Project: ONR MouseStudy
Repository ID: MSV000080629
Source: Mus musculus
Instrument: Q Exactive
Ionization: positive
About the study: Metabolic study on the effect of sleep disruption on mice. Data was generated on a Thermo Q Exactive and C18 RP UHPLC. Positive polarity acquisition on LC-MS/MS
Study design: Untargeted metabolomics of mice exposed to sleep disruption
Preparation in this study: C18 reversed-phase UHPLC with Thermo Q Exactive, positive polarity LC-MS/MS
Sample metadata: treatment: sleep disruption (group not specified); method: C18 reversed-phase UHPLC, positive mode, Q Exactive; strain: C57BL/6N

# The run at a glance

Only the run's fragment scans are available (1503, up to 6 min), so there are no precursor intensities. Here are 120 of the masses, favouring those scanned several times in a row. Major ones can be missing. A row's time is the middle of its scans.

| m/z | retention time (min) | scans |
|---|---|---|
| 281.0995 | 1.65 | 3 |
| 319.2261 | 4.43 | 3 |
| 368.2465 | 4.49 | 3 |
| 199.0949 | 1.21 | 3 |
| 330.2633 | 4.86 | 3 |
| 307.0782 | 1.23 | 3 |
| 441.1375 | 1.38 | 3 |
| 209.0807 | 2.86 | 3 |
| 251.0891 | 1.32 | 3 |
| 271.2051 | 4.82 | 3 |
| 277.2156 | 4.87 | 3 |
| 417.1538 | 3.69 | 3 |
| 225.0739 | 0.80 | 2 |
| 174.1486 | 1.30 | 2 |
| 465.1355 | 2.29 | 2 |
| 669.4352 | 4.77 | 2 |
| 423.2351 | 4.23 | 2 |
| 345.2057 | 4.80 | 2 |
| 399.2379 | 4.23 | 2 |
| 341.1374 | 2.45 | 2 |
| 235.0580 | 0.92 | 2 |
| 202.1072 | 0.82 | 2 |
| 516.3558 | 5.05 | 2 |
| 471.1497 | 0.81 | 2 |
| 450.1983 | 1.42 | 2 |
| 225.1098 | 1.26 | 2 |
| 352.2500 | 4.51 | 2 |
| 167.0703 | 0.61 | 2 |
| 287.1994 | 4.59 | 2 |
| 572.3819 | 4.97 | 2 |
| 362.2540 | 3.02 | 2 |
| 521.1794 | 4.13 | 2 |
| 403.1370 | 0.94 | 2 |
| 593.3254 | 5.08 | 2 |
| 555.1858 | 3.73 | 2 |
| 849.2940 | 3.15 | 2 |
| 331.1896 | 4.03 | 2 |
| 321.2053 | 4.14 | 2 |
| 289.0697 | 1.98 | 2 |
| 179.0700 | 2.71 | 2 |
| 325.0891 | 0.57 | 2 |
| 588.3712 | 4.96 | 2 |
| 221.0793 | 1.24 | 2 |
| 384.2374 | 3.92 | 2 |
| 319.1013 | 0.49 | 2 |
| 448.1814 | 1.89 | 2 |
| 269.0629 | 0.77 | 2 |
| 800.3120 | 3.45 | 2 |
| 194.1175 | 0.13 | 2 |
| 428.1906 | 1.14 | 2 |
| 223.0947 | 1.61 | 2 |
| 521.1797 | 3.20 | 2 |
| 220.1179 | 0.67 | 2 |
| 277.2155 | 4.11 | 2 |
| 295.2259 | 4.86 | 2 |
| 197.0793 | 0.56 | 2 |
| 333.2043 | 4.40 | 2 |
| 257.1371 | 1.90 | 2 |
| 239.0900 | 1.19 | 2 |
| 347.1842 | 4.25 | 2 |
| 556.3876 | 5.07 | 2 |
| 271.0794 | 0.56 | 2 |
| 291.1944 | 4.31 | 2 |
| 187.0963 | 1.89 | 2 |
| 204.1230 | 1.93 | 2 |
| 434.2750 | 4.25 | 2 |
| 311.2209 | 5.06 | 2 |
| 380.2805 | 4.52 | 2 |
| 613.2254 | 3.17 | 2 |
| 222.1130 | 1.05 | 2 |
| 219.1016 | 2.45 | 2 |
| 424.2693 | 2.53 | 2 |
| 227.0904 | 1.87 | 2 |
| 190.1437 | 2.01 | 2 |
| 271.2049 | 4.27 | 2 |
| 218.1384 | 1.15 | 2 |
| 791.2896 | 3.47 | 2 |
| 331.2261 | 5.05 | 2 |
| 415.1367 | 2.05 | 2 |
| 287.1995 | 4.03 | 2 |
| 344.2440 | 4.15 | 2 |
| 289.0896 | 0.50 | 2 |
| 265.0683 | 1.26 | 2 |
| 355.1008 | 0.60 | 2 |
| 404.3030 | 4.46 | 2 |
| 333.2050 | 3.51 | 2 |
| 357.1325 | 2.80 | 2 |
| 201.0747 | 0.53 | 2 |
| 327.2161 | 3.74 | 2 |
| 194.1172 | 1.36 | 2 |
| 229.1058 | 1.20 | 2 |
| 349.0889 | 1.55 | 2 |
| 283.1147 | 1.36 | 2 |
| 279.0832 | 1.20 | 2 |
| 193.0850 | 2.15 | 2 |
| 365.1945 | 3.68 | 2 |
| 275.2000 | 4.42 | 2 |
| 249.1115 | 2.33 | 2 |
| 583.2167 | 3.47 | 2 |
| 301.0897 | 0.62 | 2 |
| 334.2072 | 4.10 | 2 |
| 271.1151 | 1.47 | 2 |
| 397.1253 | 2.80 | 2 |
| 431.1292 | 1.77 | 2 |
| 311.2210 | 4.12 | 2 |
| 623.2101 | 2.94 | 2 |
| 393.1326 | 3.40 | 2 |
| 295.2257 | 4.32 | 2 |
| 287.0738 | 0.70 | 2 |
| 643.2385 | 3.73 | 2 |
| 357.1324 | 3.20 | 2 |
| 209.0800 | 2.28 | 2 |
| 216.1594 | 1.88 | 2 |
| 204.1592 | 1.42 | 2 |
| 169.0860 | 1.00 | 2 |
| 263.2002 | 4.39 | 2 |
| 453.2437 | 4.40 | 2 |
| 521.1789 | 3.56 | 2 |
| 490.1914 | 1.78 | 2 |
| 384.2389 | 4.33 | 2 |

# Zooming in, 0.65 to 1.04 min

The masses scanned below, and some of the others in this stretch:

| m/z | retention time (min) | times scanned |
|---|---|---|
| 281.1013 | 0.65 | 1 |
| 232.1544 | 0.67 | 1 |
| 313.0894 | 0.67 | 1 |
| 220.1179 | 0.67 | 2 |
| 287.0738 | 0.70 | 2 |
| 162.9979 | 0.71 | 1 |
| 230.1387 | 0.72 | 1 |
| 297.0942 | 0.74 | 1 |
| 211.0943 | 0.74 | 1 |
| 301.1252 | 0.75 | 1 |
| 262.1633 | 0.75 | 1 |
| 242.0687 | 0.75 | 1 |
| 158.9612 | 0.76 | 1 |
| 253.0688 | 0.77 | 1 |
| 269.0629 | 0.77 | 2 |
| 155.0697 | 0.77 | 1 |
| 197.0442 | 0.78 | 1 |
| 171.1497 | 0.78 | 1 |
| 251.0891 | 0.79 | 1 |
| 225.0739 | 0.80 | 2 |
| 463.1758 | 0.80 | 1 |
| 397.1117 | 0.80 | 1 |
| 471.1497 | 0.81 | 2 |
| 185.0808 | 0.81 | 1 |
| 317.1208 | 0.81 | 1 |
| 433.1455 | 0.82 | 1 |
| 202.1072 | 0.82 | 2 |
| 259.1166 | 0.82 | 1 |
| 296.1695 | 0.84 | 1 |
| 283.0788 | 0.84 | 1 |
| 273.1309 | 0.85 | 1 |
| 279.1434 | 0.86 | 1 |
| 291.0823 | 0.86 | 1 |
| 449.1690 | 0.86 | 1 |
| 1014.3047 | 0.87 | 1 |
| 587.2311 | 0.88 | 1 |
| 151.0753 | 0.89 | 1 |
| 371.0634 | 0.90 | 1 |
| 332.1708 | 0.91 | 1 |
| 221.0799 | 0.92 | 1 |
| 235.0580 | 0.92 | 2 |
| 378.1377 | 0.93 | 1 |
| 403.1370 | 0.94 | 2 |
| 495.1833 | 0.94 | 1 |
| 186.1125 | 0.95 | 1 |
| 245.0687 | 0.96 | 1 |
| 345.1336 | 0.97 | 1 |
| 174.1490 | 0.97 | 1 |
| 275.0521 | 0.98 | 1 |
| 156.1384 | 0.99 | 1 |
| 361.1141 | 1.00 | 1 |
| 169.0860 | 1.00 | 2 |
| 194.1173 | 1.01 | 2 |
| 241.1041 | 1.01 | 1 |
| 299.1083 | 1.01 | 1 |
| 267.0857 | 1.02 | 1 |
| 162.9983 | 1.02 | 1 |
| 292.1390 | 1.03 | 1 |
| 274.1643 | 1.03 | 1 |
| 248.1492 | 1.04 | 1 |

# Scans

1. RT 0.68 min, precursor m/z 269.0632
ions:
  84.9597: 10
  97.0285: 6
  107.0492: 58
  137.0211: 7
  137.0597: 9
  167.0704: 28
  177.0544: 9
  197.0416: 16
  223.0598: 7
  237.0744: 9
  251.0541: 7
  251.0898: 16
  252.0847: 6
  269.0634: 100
Ion formula probably C10H14NaO7+. This ion alone may not settle the call. Confidence 0.90.
Peaks:
- m/z 269.0634 C10H14NaO7+ precursor
- m/z 251.0541 C10H12NaO6+ (H2O lost)
- m/z 197.0416 C7H10NaO5+ (C3H4O2 lost)
- m/z 177.0544 C10H9O3+
- m/z 167.0704 C9H11O3+
- m/z 137.0597 C8H9O2+
- m/z 137.0211 C5H6NaO3+
- m/z 107.0492 C7H7O+
- m/z 97.0285 C5H5O2+

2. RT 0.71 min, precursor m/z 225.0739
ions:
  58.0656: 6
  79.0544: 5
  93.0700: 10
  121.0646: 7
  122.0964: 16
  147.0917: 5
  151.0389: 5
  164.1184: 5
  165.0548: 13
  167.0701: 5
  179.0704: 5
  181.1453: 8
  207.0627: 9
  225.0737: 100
Losses from the precursor: H2O to 207.0627. Fragments with one fitting formula: 93.0700 C7H9+, 79.0544 C6H7+, 58.0656 C3H8N+.

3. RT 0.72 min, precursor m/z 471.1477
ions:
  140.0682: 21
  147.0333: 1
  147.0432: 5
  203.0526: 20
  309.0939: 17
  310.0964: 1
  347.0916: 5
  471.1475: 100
Likely formula C19H28O12 ([M+Na]+, ion C19H28NaO12+). Confidence 0.98. Class: Organooxygen compounds.
Peaks:
- m/z 471.1475 C19H28NaO12+ precursor
- m/z 309.0939 C13H18NaO7+
- m/z 203.0526 C6H12NaO6+
- m/z 147.0432 C9H7O2+

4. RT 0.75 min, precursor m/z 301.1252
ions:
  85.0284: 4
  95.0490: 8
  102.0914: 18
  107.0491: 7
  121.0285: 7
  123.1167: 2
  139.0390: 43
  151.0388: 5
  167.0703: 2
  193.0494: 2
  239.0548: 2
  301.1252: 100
Fragments with one fitting formula: 123.1167 C9H15+, 85.0284 C4H5O2+.

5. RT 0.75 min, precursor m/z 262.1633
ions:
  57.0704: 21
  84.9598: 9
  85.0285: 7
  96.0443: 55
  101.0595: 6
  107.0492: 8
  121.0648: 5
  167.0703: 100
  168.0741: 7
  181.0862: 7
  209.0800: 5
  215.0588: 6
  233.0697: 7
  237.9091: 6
Ranked ion formulas (unconfirmed): C12H24NO5+ 0.24. Fragments with one fitting formula: 85.0285 C4H5O2+, 57.0704 C4H9+.

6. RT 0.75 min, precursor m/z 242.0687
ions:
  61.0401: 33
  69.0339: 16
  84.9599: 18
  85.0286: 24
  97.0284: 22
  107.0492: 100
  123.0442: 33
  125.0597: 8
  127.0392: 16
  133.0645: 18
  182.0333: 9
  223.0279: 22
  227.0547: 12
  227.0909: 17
Ranked ion formulas (unconfirmed): C10H13ClN3O2+ 0.11. Fragments with one fitting formula: 85.0286 C4H5O2+, 69.0339 C4H5O+.

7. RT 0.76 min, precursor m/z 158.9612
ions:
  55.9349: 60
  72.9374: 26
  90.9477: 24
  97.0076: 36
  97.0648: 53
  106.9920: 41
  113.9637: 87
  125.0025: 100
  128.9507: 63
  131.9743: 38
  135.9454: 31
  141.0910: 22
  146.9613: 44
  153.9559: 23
Reads as inorganic or metal-containing ion. Confidence 0.80.

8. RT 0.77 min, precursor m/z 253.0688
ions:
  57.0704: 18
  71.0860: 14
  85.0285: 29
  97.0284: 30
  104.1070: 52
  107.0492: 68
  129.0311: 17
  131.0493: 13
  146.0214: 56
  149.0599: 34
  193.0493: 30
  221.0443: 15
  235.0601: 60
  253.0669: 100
Ion formula probably C10H14NaO6+. This ion alone may not settle the call. Confidence 0.80.
Peaks:
- m/z 253.0669 C10H14NaO6+ precursor
- m/z 193.0493 C10H9O4+
- m/z 149.0599 C9H9O2+
- m/z 131.0493 C9H7O+
- m/z 129.0311 C7H6NaO+
- m/z 107.0492 C7H7O+
- m/z 97.0284 C5H5O2+
- m/z 85.0285 C4H5O2+
- m/z 71.0860 C5H11+
- m/z 57.0704 C4H9+

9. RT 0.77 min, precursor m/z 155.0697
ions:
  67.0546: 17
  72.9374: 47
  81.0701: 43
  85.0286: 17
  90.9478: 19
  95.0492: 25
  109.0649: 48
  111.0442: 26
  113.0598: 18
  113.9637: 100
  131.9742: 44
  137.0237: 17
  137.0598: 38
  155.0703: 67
Likely formula C8H10O3 ([M+H]+, ion C8H11O3+). Confidence 0.73.
Peaks:
- m/z 155.0703 C8H11O3+ precursor
- m/z 137.0598 C8H9O2+ (H2O lost)
- m/z 113.0598 C6H9O2+ (C2H2O lost)
- m/z 111.0442 C6H7O2+ (C2H4O lost)
- m/z 109.0649 C7H9O+ (CH2O2 lost)
- m/z 95.0492 C6H7O+ (C2H4O2 lost)
- m/z 85.0286 C4H5O2+ (C4H6O lost)
- m/z 81.0701 C6H9+ (C2H2O3 lost)
- m/z 67.0546 C5H7+ (C3H4O3 lost)

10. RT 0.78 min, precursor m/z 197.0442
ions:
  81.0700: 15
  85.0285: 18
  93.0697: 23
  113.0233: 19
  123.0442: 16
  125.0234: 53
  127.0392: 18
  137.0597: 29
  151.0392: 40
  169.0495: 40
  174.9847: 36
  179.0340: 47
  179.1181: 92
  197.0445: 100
Composition C9H9O5+; not identified further. Confidence 0.99.
Peaks:
- m/z 197.0445 C9H9O5+ precursor
- m/z 179.0340 C9H7O4+ (H2O lost)
- m/z 169.0495 C8H9O4+ (CO lost)
- m/z 151.0392 C8H7O3+ (CH2O2 lost)
- m/z 127.0392 C6H7O3+ (C3H2O2 lost)
- m/z 125.0234 C6H5O3+ (C3H4O2 lost)
- m/z 123.0442 C7H7O2+ (C2H2O3 lost)
- m/z 113.0233 C5H5O3+ (C4H4O2 lost)
- m/z 85.0285 C4H5O2+
- m/z 81.0700 C6H9+

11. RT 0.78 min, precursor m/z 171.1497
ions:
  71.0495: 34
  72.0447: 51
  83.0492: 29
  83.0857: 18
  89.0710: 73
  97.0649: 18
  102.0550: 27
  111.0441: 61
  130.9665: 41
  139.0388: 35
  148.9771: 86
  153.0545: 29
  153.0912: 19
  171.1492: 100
Ion formula probably C9H19N2O+. A better scan would help confirm this.

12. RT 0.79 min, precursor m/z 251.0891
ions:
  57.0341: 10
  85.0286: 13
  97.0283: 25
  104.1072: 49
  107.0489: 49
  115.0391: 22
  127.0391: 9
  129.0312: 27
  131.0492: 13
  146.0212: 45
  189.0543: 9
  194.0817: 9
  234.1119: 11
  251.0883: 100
Ion formula probably C11H16NaO5+. This ion alone may not settle the call. Confidence 0.53.
Peaks:
- m/z 251.0883 C11H16NaO5+ precursor
- m/z 131.0492 C9H7O+
- m/z 129.0312 C7H6NaO+
- m/z 127.0391 C6H7O3+
- m/z 115.0391 C5H7O3+
- m/z 107.0489 C7H7O+
- m/z 97.0283 C5H5O2+
- m/z 85.0286 C4H5O2+
- m/z 57.0341 C3H5O+

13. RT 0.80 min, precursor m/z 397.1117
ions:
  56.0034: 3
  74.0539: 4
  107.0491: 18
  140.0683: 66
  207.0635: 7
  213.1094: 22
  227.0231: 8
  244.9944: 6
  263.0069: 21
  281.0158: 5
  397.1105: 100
Ion formula probably C18H21O10+. This ion alone may not settle the call.

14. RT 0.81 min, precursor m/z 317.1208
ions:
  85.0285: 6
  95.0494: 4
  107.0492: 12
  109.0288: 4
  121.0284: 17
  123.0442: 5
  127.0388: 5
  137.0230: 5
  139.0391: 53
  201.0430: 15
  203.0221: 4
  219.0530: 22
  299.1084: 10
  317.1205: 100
Ranked ion formulas (unconfirmed): C13H18N4NaO4+ 0.09. Fragments with one fitting formula: 109.0288 C6H5O2+, 85.0285 C4H5O2+.

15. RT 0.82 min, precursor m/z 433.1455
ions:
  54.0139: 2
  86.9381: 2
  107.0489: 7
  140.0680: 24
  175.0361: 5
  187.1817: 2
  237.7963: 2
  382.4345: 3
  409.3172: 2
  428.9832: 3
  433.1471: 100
Ion formula probably C20H26NaO9+. This ion alone may not settle the call.

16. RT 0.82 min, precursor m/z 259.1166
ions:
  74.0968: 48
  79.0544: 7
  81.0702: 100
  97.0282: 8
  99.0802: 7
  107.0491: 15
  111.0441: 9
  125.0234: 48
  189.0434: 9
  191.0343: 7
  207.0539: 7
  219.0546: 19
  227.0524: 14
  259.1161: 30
Ion formula probably C12H19O6+. Confidence 0.83.
Peaks:
- m/z 259.1161 C12H19O6+ precursor
- m/z 125.0234 C6H5O3+
- m/z 111.0441 C6H7O2+
- m/z 107.0491 C7H7O+
- m/z 99.0802 C6H11O+
- m/z 97.0282 C5H5O2+
- m/z 81.0702 C6H9+
- m/z 79.0544 C6H7+

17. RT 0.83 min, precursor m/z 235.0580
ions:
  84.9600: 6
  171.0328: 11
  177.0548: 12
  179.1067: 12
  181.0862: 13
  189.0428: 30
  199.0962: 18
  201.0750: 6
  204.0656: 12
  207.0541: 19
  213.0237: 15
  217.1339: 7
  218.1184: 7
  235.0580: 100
No confident match or formula.

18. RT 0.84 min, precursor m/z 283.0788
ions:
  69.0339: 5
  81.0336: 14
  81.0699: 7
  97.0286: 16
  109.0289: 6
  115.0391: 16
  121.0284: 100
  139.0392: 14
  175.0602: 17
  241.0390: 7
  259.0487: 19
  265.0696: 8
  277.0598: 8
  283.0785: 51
Ranked ion formulas (unconfirmed): C13H15O7+ 0.55; C11H16NaO7+ 0.17. The first would be C13H14O7 as [M+H]+. Under C13H15O7+: assigned ions: 265.0696 C13H13O6+, 175.0602 C7H11O5+, 139.0392 C7H7O3+, 121.0284 C7H5O2+, 115.0391 C5H7O3+, 109.0289 C6H5O2+, 97.0286 C5H5O2+, 81.0699 C6H9+, 81.0336 C5H5O+, 69.0339 C4H5O+.

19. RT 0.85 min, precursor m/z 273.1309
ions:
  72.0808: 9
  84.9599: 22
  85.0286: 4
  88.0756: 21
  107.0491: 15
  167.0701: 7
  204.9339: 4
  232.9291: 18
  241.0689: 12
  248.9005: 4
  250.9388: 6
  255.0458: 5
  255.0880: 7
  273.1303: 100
Fragments with one fitting formula: 88.0756 C4H10NO+, 72.0808 C4H10N+.

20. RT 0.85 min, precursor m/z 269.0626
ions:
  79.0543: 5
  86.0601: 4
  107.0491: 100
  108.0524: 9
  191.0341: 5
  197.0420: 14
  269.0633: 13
Likely formula C10H14O7 ([M+Na]+, ion C10H14NaO7+). Confidence 0.77.
Peaks:
- m/z 269.0633 C10H14NaO7+ precursor
- m/z 197.0420 C7H10NaO5+ (C3H4O2 lost)
- m/z 191.0341 C10H7O4+
- m/z 107.0491 C7H7O+
- m/z 79.0543 C6H7+

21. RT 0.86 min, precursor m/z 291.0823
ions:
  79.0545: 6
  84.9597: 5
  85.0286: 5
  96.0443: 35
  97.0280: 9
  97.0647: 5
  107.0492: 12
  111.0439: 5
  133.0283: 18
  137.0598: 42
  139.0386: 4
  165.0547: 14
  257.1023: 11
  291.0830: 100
Ranked ion formulas (unconfirmed): C10H15N2O8+ 0.33; C11H19N2O3S2+ 0.13. Fragments with one fitting formula: 85.0286 C4H5O2+, 79.0545 C6H7+.

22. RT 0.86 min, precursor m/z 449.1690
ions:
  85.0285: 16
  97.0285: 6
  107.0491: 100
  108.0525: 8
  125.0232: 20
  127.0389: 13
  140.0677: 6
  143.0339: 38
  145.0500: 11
Elutes with scan 3, and the two masses fit one molecule, C19H28O12, as [M+Na]+ there and [M+H]+ here. From this scan alone: Ranked ion formulas (unconfirmed): C25H25N2O6+ 0.25. Fragments with one fitting formula: 85.0285 C4H5O2+.

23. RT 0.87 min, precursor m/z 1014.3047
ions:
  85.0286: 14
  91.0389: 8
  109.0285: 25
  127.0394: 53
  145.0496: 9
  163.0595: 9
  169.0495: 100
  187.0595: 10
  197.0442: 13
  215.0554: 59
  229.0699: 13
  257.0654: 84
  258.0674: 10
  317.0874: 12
Ion formula probably C44H56NO26+. Confidence 0.61.
Peaks:
- m/z 317.0874 C13H17O9+
- m/z 257.0654 C11H13O7+
- m/z 229.0699 C10H13O6+
- m/z 215.0554 C9H11O6+
- m/z 197.0442 C9H9O5+
- m/z 187.0595 C8H11O5+
- m/z 169.0495 C8H9O4+
- m/z 163.0595 C6H11O5+
- m/z 145.0496 C6H9O4+
- m/z 127.0394 C6H7O3+
- m/z 109.0285 C6H5O2+
- m/z 91.0389 C3H7O3+
- m/z 85.0286 C4H5O2+

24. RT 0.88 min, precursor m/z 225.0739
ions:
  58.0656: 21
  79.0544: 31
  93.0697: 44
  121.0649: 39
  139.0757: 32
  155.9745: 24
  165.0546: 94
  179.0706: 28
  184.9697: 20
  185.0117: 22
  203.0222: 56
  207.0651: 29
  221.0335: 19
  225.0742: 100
Ion formula probably C9H14NaO5+. This ion alone may not settle the call. Confidence 0.76.
Peaks:
- m/z 225.0742 C9H14NaO5+ precursor
- m/z 165.0546 C9H9O3+
- m/z 139.0757 C8H11O2+ (CH3NaO3 lost)
- m/z 121.0649 C8H9O+
- m/z 93.0697 C7H9+
- m/z 79.0544 C6H7+

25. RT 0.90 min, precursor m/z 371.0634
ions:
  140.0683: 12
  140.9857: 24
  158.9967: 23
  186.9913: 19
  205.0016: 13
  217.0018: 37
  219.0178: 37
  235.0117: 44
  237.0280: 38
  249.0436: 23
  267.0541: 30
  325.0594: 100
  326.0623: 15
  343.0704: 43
Reads as metal adduct ion. Confidence 0.85.

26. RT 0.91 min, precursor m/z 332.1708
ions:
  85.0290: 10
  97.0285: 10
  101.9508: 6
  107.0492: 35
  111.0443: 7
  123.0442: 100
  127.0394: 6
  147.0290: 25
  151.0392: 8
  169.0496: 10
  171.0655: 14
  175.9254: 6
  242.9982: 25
Fragments with one fitting formula: 127.0394 C6H7O3+, 85.0290 C4H5O2+.

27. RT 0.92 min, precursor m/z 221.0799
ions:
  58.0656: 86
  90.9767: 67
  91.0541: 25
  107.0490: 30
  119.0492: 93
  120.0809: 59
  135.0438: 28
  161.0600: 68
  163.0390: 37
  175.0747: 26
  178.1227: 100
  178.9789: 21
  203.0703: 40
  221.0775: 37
Losses from the precursor: H2O to 203.0703, CH2O2 to 175.0747, C2H4O2 to 161.0600. Fragments with one fitting formula: 91.0541 C7H7+, 58.0656 C3H8N+. Often a marker: 91.0541 (benzyl or tropylium); isomers are possible.

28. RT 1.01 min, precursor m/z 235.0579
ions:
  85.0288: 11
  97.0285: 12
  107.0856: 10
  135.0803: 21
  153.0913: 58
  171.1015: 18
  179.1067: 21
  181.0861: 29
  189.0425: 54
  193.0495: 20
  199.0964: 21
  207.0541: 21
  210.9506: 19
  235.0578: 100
Fragments with one fitting formula: 107.0856 C8H11+, 85.0288 C4H5O2+.

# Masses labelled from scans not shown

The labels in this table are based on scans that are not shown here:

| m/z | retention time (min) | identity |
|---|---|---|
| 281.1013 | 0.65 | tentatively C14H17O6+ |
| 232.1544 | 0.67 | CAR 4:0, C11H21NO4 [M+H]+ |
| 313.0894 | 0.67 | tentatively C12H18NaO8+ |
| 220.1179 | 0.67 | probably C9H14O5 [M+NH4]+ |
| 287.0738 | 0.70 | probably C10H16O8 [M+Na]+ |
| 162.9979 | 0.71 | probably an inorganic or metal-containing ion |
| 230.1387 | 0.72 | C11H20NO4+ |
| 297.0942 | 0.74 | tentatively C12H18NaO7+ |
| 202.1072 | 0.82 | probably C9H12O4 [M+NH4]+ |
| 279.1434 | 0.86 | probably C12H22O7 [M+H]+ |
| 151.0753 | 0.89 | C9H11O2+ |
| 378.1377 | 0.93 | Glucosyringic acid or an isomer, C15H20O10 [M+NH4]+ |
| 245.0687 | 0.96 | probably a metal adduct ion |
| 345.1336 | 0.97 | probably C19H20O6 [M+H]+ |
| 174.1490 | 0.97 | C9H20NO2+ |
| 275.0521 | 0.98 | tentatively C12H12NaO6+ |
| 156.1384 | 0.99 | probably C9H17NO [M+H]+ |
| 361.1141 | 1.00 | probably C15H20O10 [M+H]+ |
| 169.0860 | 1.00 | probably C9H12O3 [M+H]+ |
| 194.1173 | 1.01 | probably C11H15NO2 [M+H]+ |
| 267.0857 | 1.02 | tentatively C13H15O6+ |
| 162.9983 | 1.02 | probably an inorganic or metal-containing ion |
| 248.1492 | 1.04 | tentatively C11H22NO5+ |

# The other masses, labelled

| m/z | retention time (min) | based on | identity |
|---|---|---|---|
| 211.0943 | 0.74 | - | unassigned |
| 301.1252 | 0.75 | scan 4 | unassigned |
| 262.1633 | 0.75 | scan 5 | unassigned |
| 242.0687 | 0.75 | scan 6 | unassigned |
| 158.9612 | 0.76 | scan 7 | probably an inorganic or metal-containing ion |
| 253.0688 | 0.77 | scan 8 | tentatively C10H14NaO6+ |
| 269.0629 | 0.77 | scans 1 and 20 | probably C10H14O7 [M+Na]+ |
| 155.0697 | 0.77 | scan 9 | probably C8H10O3 [M+H]+ |
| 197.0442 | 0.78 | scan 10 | C9H9O5+ |
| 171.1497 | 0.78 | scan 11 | tentatively C9H19N2O+ |
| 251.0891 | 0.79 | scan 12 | tentatively C11H16NaO5+ |
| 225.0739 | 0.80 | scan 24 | tentatively C9H14NaO5+ |
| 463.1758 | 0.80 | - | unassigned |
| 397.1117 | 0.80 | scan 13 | tentatively C18H21O10+ |
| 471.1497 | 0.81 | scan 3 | probably C19H28O12 [M+Na]+ |
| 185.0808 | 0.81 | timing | probably [M+H]+ of the molecule that gives 202.1072 (C9H12O4) |
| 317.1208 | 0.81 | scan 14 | unassigned |
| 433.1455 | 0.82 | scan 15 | tentatively C20H26NaO9+ |
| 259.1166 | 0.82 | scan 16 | tentatively C12H19O6+ |
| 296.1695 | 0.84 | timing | probably [M+NH4]+ of the molecule that gives 279.1434 (C12H22O7) |
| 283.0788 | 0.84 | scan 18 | unassigned |
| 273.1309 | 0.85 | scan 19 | unassigned |
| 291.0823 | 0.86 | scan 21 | unassigned |
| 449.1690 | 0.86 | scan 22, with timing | probably [M+H]+ of the molecule that gives 471.1497 (C19H28O12) |
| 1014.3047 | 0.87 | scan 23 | tentatively C44H56NO26+ |
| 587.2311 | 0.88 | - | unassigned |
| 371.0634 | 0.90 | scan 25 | probably a metal adduct ion |
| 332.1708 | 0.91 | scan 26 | unassigned |
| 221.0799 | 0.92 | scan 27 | unassigned |
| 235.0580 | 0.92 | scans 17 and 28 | unassigned |
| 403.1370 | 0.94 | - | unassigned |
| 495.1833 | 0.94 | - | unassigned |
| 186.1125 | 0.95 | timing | probably [M+NH4]+ of the molecule that gives 169.0860 (C9H12O3) |
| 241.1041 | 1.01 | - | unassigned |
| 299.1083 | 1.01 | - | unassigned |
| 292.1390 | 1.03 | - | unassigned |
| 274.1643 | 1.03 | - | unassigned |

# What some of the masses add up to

- At 0.81 min, 2 masses probably come from one molecule, C19H28O12: 471.1497 [M+Na]+ and 449.1690 [M+H]+.
- At 0.82 min, 2 masses probably come from one molecule, C9H12O4: 202.1072 [M+NH4]+ and 185.0808 [M+H]+.
- At 0.86 min, 2 masses probably come from one molecule, C12H22O7: 279.1434 [M+H]+ and 296.1695 [M+NH4]+.
- At 1.00 min, 2 masses probably come from one molecule, C9H12O3: 169.0860 [M+H]+ and 186.1125 [M+NH4]+.